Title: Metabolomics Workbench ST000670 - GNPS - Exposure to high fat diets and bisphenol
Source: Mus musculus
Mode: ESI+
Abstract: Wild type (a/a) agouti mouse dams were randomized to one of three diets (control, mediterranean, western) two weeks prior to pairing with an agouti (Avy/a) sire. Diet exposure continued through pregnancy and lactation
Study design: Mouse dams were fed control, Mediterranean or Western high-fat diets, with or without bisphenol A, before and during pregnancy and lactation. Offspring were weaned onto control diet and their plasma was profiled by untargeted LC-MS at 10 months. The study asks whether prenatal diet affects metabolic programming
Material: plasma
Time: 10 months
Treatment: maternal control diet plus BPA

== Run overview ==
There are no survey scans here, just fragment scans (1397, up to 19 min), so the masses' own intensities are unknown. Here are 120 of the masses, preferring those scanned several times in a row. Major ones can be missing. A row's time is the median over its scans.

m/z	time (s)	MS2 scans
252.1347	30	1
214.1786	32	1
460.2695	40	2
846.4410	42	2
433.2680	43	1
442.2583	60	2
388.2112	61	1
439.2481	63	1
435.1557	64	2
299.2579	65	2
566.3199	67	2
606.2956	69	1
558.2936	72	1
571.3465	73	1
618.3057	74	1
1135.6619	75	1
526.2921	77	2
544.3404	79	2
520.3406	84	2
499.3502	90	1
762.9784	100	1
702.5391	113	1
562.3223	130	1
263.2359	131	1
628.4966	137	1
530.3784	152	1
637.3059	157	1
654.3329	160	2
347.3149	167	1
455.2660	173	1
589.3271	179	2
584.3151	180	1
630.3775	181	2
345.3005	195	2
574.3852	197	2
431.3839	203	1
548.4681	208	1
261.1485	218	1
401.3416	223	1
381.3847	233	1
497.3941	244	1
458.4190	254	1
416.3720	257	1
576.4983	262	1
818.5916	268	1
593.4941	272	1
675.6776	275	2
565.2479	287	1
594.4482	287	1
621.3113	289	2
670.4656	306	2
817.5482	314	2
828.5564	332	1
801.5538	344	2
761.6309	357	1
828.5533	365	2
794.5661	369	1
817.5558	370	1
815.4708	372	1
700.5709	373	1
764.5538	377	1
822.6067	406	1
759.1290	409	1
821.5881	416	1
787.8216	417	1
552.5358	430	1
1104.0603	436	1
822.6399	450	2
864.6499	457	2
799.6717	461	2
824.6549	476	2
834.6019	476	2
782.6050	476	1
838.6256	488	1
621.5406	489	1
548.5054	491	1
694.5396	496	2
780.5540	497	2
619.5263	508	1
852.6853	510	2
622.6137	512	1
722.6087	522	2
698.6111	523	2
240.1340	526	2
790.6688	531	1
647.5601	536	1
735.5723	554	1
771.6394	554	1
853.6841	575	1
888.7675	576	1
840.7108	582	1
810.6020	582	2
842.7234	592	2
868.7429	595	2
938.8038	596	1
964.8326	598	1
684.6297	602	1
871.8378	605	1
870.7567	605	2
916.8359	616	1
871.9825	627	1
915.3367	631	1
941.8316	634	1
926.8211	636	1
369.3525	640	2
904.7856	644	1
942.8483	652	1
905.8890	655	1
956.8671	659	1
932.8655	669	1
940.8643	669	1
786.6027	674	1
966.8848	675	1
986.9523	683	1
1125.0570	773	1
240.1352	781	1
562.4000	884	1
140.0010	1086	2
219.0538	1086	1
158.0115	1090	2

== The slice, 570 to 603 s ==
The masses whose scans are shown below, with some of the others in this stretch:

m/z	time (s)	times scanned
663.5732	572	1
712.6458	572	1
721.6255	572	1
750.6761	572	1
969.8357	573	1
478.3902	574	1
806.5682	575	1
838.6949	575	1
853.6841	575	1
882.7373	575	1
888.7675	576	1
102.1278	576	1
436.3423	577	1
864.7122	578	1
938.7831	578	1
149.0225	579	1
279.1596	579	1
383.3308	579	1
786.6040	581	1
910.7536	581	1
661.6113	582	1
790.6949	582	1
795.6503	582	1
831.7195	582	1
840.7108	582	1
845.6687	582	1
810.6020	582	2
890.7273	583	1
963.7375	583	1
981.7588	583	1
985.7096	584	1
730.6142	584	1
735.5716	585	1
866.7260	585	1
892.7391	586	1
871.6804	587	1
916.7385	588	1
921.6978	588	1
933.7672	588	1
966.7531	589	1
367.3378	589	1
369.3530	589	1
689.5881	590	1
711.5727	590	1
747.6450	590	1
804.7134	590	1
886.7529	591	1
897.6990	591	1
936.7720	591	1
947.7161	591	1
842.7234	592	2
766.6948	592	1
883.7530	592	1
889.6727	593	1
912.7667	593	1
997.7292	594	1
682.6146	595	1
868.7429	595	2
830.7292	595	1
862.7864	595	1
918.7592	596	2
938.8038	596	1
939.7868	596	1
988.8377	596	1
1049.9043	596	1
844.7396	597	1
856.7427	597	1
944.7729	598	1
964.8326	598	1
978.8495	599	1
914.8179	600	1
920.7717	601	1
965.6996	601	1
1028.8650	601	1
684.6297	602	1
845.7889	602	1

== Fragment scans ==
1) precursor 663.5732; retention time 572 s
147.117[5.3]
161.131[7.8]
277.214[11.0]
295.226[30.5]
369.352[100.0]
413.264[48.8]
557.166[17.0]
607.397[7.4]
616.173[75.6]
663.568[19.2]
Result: Best ion formula, uncertain: C45H75O3+. This scan alone may not settle the call.

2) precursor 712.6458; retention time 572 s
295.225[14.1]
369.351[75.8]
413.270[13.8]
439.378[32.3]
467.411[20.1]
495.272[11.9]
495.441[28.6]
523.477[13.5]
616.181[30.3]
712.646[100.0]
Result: Level 3: TG 40:0 | C43H82O6 | [M+NH4]+. Sum composition; the individual chains are not resolved.
Fragment ions:
  295.225 C18H31O3+
  369.351 C27H45+
  439.378 C27H51O4+
  467.411 C29H55O4+
  495.441 C31H59O4+
  712.646 precursor

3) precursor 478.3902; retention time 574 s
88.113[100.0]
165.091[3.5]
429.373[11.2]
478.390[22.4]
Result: Best ion formula, uncertain: C29H52NO4+.
Fragment ions:
  88.113 C5H14N+
  478.390 precursor

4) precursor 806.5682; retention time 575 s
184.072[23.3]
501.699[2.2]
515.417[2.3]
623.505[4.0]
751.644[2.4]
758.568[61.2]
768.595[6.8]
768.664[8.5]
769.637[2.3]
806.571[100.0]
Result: Best ion formula, uncertain: C46H81NO8P+.

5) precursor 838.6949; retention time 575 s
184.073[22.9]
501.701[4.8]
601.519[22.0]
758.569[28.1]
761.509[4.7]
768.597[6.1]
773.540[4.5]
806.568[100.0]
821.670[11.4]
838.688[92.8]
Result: Best ion formula, uncertain: C53H92NO6+.

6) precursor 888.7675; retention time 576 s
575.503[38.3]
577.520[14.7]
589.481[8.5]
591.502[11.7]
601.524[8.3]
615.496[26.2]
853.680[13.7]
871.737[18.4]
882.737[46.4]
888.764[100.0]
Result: Best ion formula, uncertain: C55H102NO7+.
Fragment ions:
  575.503 C37H67O4+
  577.520 C37H69O4+
  589.481 C37H65O5+
  591.502 C37H67O5+
  615.496 C39H67O5+
  871.737 C55H99O7+
  888.764 precursor

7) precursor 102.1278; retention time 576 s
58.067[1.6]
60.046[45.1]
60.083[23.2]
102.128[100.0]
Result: Best ion formula, uncertain: C6H16N+.

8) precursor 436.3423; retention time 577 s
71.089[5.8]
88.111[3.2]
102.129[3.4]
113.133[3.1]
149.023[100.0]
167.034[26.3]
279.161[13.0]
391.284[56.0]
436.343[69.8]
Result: Likely formula C26H42O4 ([M+NH4]+, ion C26H46NO4+).
Fragment ions:
  149.023 C8H5O3+
  167.034 C8H7O4+
  279.161 C16H23O4+
  391.284 C24H39O4+
  436.343 precursor

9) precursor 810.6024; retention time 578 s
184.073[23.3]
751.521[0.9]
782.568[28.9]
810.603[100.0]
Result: Likely formula C46H84NO8P ([M+H]+, ion C46H85NO8P+).
Fragment ions:
  184.073 C5H15NO4P+
  782.568 C44H81NO8P+
  810.603 precursor

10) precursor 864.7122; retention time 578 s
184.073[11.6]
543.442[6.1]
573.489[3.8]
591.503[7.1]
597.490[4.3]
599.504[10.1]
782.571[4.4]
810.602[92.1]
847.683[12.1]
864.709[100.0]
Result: Best ion formula, uncertain: C55H94NO6+.

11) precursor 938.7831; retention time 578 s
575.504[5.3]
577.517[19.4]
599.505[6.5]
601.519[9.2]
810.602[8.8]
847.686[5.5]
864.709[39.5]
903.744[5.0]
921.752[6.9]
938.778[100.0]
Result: Best ion formula, uncertain: C57H105NNaO7+. Another ion of the same compound would help confirm this.
Fragment ions:
  864.709 C53H95NNaO6+
  921.752 C57H102NaO7+
  938.778 precursor

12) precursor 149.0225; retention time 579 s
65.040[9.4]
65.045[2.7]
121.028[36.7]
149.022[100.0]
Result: The ion is C8H5O3+. Possibly formed in the source.
Fragment ions:
  121.028 C7H5O2+
  149.022 precursor

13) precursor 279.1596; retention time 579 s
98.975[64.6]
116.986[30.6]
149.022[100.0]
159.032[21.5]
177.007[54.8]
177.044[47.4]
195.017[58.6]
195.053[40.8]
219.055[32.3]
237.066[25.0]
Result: The ion is C16H23O4+. Possibly formed in the source. Much of the strong signal is not assigned to this ion.

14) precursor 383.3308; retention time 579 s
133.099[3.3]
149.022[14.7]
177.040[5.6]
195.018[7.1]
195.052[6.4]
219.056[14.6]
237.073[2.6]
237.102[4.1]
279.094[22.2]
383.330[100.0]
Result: Best ion formula, uncertain: C27H43O+. The call may need more than this one scan.

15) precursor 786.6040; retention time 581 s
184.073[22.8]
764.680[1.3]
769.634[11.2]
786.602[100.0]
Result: Best ion formula, uncertain: C44H85NO8P+.
Fragment ions:
  184.073 C5H15NO4P+
  786.602 precursor

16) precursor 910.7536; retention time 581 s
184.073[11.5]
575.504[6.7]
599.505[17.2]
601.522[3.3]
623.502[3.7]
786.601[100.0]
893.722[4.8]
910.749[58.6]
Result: Best ion formula, uncertain: C57H100NO7+. This scan alone may not settle the call. Much of the strong signal is not assigned to this ion.

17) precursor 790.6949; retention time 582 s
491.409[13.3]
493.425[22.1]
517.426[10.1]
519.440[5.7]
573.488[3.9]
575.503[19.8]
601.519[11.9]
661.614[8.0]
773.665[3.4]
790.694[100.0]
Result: [M+NH4]+ of TG 46:3, C49H88O6 (rule-based lipid annotation).
Fragment ions:
  491.409 C31H55O4+
  493.425 C31H57O4+
  517.426 C33H57O4+
  519.440 C33H59O4+
  573.488 C37H65O4+
  575.503 C37H67O4+
  601.519 C39H69O4+
  661.614 C43H81O4+
  773.665 C49H89O6+
  790.694 precursor

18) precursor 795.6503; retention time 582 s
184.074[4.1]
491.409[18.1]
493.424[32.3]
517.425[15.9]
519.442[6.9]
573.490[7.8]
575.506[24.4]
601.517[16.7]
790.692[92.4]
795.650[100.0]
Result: Comes out with scan 17, and together they fit one molecule, C49H88O6, as [M+NH4]+ there and [M+Na]+ here. So this ion is probably C49H88NaO6+.
Fragment ions:
  575.506 C37H67O4+
  795.650 precursor

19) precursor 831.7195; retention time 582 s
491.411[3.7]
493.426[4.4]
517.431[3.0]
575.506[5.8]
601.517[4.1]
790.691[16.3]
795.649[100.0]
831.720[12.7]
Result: Best ion formula, uncertain: C51H95N2O6+. Another ion of the same compound would help confirm this. Much of the strong signal is not assigned to this ion.

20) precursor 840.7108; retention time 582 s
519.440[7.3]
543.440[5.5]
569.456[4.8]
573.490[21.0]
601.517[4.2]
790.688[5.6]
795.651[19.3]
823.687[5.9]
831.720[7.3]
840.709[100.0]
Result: The ion is C53H94NO6+.
Fragment ions:
  519.440 C33H59O4+
  543.440 C35H59O4+
  569.456 C37H61O4+
  573.490 C37H65O4+
  601.517 C39H69O4+
  790.688 C49H92NO6+
  795.651 C51H87O6+
  823.687 C53H91O6+
  840.709 precursor

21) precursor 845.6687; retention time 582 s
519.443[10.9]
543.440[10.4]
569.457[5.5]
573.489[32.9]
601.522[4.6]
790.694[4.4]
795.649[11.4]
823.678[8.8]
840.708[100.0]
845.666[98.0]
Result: Best ion formula, uncertain: C53H90NaO6+. Another ion of the same compound would help confirm this.

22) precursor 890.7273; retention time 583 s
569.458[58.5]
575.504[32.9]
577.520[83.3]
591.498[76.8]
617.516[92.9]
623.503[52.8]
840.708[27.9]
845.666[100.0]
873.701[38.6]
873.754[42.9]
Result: The ion is C57H96NO6+.
Fragment ions:
  569.458 C37H61O4+
  575.504 C37H67O4+
  577.520 C37H69O4+
  591.498 C37H67O5+
  617.516 C39H69O5+
  623.503 C41H67O4+
  840.708 C53H94NO6+
  845.666 C55H89O6+
  873.701 C57H93O6+

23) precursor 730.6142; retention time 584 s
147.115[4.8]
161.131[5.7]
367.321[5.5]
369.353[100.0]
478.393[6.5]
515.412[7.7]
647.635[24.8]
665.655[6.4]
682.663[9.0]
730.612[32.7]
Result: Probably CE 22:6;O, C49H76O3, as [M+NH4]+.
Fragment ions:
  367.321 C23H43O3+
  369.353 C27H45+
  730.612 precursor

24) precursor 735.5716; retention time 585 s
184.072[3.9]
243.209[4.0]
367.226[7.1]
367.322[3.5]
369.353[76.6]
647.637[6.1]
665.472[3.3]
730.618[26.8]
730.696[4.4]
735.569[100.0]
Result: Appears at about the same time as scan 23, and together they fit one molecule, C49H76O3, as [M+NH4]+ there and [M+Na]+ here. A weak lead: CE 22:6;O, C49H76O3, [M+Na]+. Another ion of the same compound would help confirm this.
Fragment ions:
  367.322 C23H43O3+
  369.353 C27H45+
  735.569 precursor

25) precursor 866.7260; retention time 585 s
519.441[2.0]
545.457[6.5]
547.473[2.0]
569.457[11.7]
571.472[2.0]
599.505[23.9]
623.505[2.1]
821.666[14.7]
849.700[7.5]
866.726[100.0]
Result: Lipid: TG 52:7 (C55H92O6, [M+NH4]+). Sum composition; the individual chains are not resolved.
Fragment ions:
  519.441 C33H59O4+
  545.457 C35H61O4+
  547.473 C35H63O4+
  569.457 C37H61O4+
  571.472 C37H63O4+
  599.505 C39H67O4+
  623.505 C41H67O4+
  821.666 C53H89O6+
  849.700 C55H93O6+
  866.726 precursor

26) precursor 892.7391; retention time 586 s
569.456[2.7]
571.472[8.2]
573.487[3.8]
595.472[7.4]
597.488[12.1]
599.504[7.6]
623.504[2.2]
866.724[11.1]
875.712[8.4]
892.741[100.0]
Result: The ion is C57H98NO6+.
Fragment ions:
  569.456 C37H61O4+
  571.472 C37H63O4+
  573.487 C37H65O4+
  595.472 C39H63O4+
  597.488 C39H65O4+
  599.504 C39H67O4+
  623.504 C41H67O4+
  866.724 C55H96NO6+
  875.712 C57H95O6+
  892.741 precursor

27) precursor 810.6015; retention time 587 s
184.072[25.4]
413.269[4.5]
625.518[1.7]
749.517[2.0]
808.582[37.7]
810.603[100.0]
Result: PC 38:4, C46H84NO8P, [M+H]+; phosphatidylcholine by its class-specific fragments.
Fragment ions:
  184.072 C5H15NO4P+
  810.603 precursor

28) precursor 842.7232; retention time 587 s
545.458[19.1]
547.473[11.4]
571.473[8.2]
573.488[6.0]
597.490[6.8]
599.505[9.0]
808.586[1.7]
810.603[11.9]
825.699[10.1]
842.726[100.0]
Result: [M+NH4]+ of TG 50:5, C53H92O6 (rule-based lipid annotation). Only the total of carbons and double bonds is known.
Fragment ions:
  545.458 C35H61O4+
  547.473 C35H63O4+
  571.473 C37H63O4+
  573.488 C37H65O4+
  597.490 C39H65O4+
  599.505 C39H67O4+
  825.699 C53H93O6+
  842.726 precursor

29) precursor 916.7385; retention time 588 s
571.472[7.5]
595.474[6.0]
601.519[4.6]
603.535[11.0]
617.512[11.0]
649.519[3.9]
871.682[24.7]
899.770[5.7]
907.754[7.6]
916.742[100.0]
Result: Likely formula C59H94O6 ([M+NH4]+, ion C59H98NO6+).
Fragment ions:
  571.472 C37H63O4+
  595.474 C39H63O4+
  601.519 C39H69O4+
  603.535 C39H71O4+
  617.512 C39H69O5+
  649.519 C43H69O4+
  871.682 C57H91O6+
  916.742 precursor

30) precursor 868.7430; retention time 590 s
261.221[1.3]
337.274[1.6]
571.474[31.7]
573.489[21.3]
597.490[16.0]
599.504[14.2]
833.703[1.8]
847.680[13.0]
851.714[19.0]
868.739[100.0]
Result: triacylglycerol; TG 52:6; C55H94O6; [M+NH4]+.
Fragment ions:
  261.221 C18H29O+
  337.274 C21H37O3+
  571.474 C37H63O4+
  573.489 C37H65O4+
  597.490 C39H65O4+
  599.504 C39H67O4+
  833.703 C55H93O5+
  851.714 C55H95O6+
  868.739 precursor

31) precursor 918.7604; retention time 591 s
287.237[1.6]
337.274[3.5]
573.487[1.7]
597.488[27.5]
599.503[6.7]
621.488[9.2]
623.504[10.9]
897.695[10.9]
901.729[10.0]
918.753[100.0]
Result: [M+NH4]+ of TG 56:9, C59H96O6 (rule-based lipid annotation). Only the total of carbons and double bonds is known.
Fragment ions:
  287.237 C20H31O+
  337.274 C21H37O3+
  573.487 C37H65O4+
  597.488 C39H65O4+
  599.503 C39H67O4+
  621.488 C41H65O4+
  623.504 C41H67O4+
  901.729 C59H97O6+
  918.753 precursor

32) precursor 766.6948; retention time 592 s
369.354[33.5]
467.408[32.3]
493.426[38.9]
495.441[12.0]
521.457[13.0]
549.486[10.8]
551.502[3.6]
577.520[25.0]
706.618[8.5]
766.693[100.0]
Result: triacylglycerol; TG 44:1; C47H88O6; [M+NH4]+. Only the total of carbons and double bonds is known.
Fragment ions:
  369.354 C27H45+
  467.408 C29H55O4+
  493.426 C31H57O4+
  495.441 C31H59O4+
  521.457 C33H61O4+
  549.486 C35H65O4+
  551.502 C35H67O4+
  577.520 C37H69O4+
  766.693 precursor

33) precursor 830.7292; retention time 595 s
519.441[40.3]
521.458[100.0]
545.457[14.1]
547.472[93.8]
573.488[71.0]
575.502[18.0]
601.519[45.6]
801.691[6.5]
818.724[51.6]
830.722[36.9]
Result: The ion is C52H96NO6+.
Fragment ions:
  519.441 C33H59O4+
  521.458 C33H61O4+
  545.457 C35H61O4+
  547.472 C35H63O4+
  573.488 C37H65O4+
  575.502 C37H67O4+
  601.519 C39H69O4+
  830.722 precursor

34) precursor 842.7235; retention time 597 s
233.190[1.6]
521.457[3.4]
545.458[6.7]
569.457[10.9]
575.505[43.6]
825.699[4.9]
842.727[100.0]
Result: Lipid: TG 50:5 (C53H92O6, [M+NH4]+).
Fragment ions:
  521.457 C33H61O4+
  545.458 C35H61O4+
  569.457 C37H61O4+
  575.505 C37H67O4+
  825.699 C53H93O6+
  842.727 precursor

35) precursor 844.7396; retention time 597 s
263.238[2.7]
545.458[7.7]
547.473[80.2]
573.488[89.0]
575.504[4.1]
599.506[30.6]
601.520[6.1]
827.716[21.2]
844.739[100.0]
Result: Lipid: TG 50:4 (C53H94O6, [M+NH4]+).
Fragment ions:
  545.458 C35H61O4+
  547.473 C35H63O4+
  573.488 C37H65O4+
  575.504 C37H67O4+
  599.506 C39H67O4+
  601.520 C39H69O4+
  827.716 C53H95O6+
  844.739 precursor

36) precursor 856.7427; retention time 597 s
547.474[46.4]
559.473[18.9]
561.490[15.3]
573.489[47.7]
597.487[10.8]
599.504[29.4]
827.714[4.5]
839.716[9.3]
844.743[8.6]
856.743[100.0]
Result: Lipid: TG 51:5 (C54H94O6, [M+NH4]+). Only the total of carbons and double bonds is known.
Fragment ions:
  547.474 C35H63O4+
  559.473 C36H63O4+
  561.490 C36H65O4+
  573.489 C37H65O4+
  597.487 C39H65O4+
  599.504 C39H67O4+
  827.714 C53H95O6+
  839.716 C54H95O6+
  856.743 precursor

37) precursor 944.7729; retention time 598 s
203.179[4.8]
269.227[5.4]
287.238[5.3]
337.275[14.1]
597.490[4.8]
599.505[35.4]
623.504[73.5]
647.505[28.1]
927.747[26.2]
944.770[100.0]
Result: Lipid: TG 58:10 (C61H98O6, [M+NH4]+). Sum composition; the individual chains are not resolved.
Fragment ions:
  203.179 C15H23+
  269.227 C20H29+
  287.238 C20H31O+
  337.275 C21H37O3+
  597.490 C39H65O4+
  599.505 C39H67O4+
  623.504 C41H67O4+
  647.505 C43H67O4+
  927.747 C61H99O6+
  944.770 precursor

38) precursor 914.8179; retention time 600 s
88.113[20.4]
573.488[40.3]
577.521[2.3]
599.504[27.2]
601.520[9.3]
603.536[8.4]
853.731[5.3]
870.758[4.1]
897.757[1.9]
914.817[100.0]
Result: The ion is C58H108NO6+.
Fragment ions:
  573.488 C37H65O4+
  577.521 C37H69O4+
  599.504 C39H67O4+
  601.520 C39H69O4+
  603.536 C39H71O4+
  870.758 C55H100NO6+
  914.817 precursor

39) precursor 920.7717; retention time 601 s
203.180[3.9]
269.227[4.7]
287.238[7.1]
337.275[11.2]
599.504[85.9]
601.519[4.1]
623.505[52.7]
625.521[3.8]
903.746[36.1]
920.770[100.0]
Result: Level 3: TG 56:8 | C59H98O6 | [M+NH4]+. Sum composition; the individual chains are not resolved.
Fragment ions:
  203.180 C15H23+
  269.227 C20H29+
  287.238 C20H31O+
  337.275 C21H37O3+
  599.504 C39H67O4+
  601.519 C39H69O4+
  623.505 C41H67O4+
  625.521 C41H69O4+
  903.746 C59H99O6+
  920.770 precursor

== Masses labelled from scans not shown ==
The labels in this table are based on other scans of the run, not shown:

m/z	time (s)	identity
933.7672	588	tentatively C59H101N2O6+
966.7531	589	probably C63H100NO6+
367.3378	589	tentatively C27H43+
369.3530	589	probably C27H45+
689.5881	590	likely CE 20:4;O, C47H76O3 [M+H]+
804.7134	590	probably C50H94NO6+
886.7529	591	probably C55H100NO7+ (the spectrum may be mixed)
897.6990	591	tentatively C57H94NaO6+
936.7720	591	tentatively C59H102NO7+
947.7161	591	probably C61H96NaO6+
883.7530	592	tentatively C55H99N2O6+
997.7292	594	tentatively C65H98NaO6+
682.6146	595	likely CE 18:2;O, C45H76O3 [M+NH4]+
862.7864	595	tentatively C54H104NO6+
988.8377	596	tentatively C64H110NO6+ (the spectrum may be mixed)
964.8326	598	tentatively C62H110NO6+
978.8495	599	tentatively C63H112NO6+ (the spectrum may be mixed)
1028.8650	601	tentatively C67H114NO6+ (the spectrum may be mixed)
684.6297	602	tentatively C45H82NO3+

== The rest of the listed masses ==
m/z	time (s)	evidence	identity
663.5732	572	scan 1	tentatively C45H75O3+
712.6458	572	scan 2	TG 40:0, C43H82O6 [M+NH4]+
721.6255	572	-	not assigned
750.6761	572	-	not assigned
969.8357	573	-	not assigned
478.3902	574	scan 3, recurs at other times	tentatively C29H52NO4+ (perhaps background, or a peak's tail)
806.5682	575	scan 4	tentatively C46H81NO8P+
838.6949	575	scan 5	tentatively C53H92NO6+
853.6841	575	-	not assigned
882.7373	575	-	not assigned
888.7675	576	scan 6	tentatively C55H102NO7+
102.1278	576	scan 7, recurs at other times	tentatively C6H16N+ (perhaps background, or a peak's tail)
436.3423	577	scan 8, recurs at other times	probably C26H42O4 [M+NH4]+ (perhaps background, or a peak's tail)
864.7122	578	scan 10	tentatively C55H94NO6+
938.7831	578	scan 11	tentatively C57H105NNaO7+
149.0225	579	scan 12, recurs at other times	C8H5O3+ (perhaps background, or a peak's tail)
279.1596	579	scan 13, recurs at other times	probably C16H23O4+ (the spectrum may be mixed) (perhaps background, or a peak's tail)
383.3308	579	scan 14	tentatively C27H43O+
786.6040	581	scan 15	tentatively C44H85NO8P+
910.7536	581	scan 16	tentatively C57H100NO7+ (the spectrum may be mixed)
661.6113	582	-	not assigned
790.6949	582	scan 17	TG 46:3, C49H88O6 [M+NH4]+
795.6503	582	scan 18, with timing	probably [M+Na]+ of the molecule that gives 790.6949 (TG 46:3)
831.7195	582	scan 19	tentatively C51H95N2O6+ (the spectrum may be mixed)
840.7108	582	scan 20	C53H94NO6+
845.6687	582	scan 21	tentatively C53H90NaO6+
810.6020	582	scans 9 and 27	PC 38:4, C46H84NO8P [M+H]+
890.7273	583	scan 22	C57H96NO6+
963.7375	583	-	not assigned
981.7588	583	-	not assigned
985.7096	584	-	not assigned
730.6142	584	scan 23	likely CE 22:6;O, C49H76O3 [M+NH4]+
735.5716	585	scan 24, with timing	probably [M+Na]+ of the molecule that gives 730.6142 (likely CE 22:6;O)
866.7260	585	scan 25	TG 52:7, C55H92O6 [M+NH4]+
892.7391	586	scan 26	C57H98NO6+
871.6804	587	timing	probably [M+Na]+ of the molecule that gives 866.7260 (TG 52:7)
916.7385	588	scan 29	probably C59H94O6 [M+NH4]+
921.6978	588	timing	probably [M+Na]+ of the molecule that gives 916.7385 (C59H94O6)
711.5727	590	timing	probably [M+Na]+ of the molecule that gives 689.5881 (likely CE 20:4;O)
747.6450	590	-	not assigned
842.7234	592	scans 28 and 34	TG 50:5, C53H92O6 [M+NH4]+
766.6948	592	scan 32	TG 44:1, C47H88O6 [M+NH4]+
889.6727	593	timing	probably [M+K]+ of the molecule that gives 868.7429 (TG 52:6)
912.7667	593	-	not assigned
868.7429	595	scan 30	TG 52:6, C55H94O6 [M+NH4]+
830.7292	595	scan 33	C52H96NO6+
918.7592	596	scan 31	TG 56:9, C59H96O6 [M+NH4]+
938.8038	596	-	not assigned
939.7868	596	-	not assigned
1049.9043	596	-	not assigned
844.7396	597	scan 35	TG 50:4, C53H94O6 [M+NH4]+
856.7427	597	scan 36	TG 51:5, C54H94O6 [M+NH4]+
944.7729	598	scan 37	TG 58:10, C61H98O6 [M+NH4]+
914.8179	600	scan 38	C58H108NO6+
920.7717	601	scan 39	TG 56:8, C59H98O6 [M+NH4]+
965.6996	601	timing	probably [M+K]+ of the molecule that gives 944.7729 (TG 58:10)
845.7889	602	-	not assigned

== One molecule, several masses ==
- At 582 s, 2 masses probably come from one molecule, TG 46:3 (C49H88O6): 790.6949 [M+NH4]+ and 795.6503 [M+Na]+.
- At 584 s, 2 masses probably come from one molecule, likely CE 22:6;O (C49H76O3): 730.6142 [M+NH4]+ and 735.5716 [M+Na]+.
- At 585 s, 2 masses probably come from one molecule, TG 52:7 (C55H92O6): 866.7260 [M+NH4]+ and 871.6804 [M+Na]+.
- At 588 s, 2 masses probably come from one molecule, C59H94O6: 916.7385 [M+NH4]+ and 921.6978 [M+Na]+.
- At 590 s, 2 masses probably come from one molecule, likely CE 20:4;O (C47H76O3): 689.5881 [M+H]+ and 711.5727 [M+Na]+.
- At 595 s, 2 masses probably come from one molecule, TG 52:6 (C55H94O6): 868.7429 [M+NH4]+ and 889.6727 [M+K]+.
- At 598 s, 2 masses probably come from one molecule, TG 58:10 (C61H98O6): 944.7729 [M+NH4]+ and 965.6996 [M+K]+.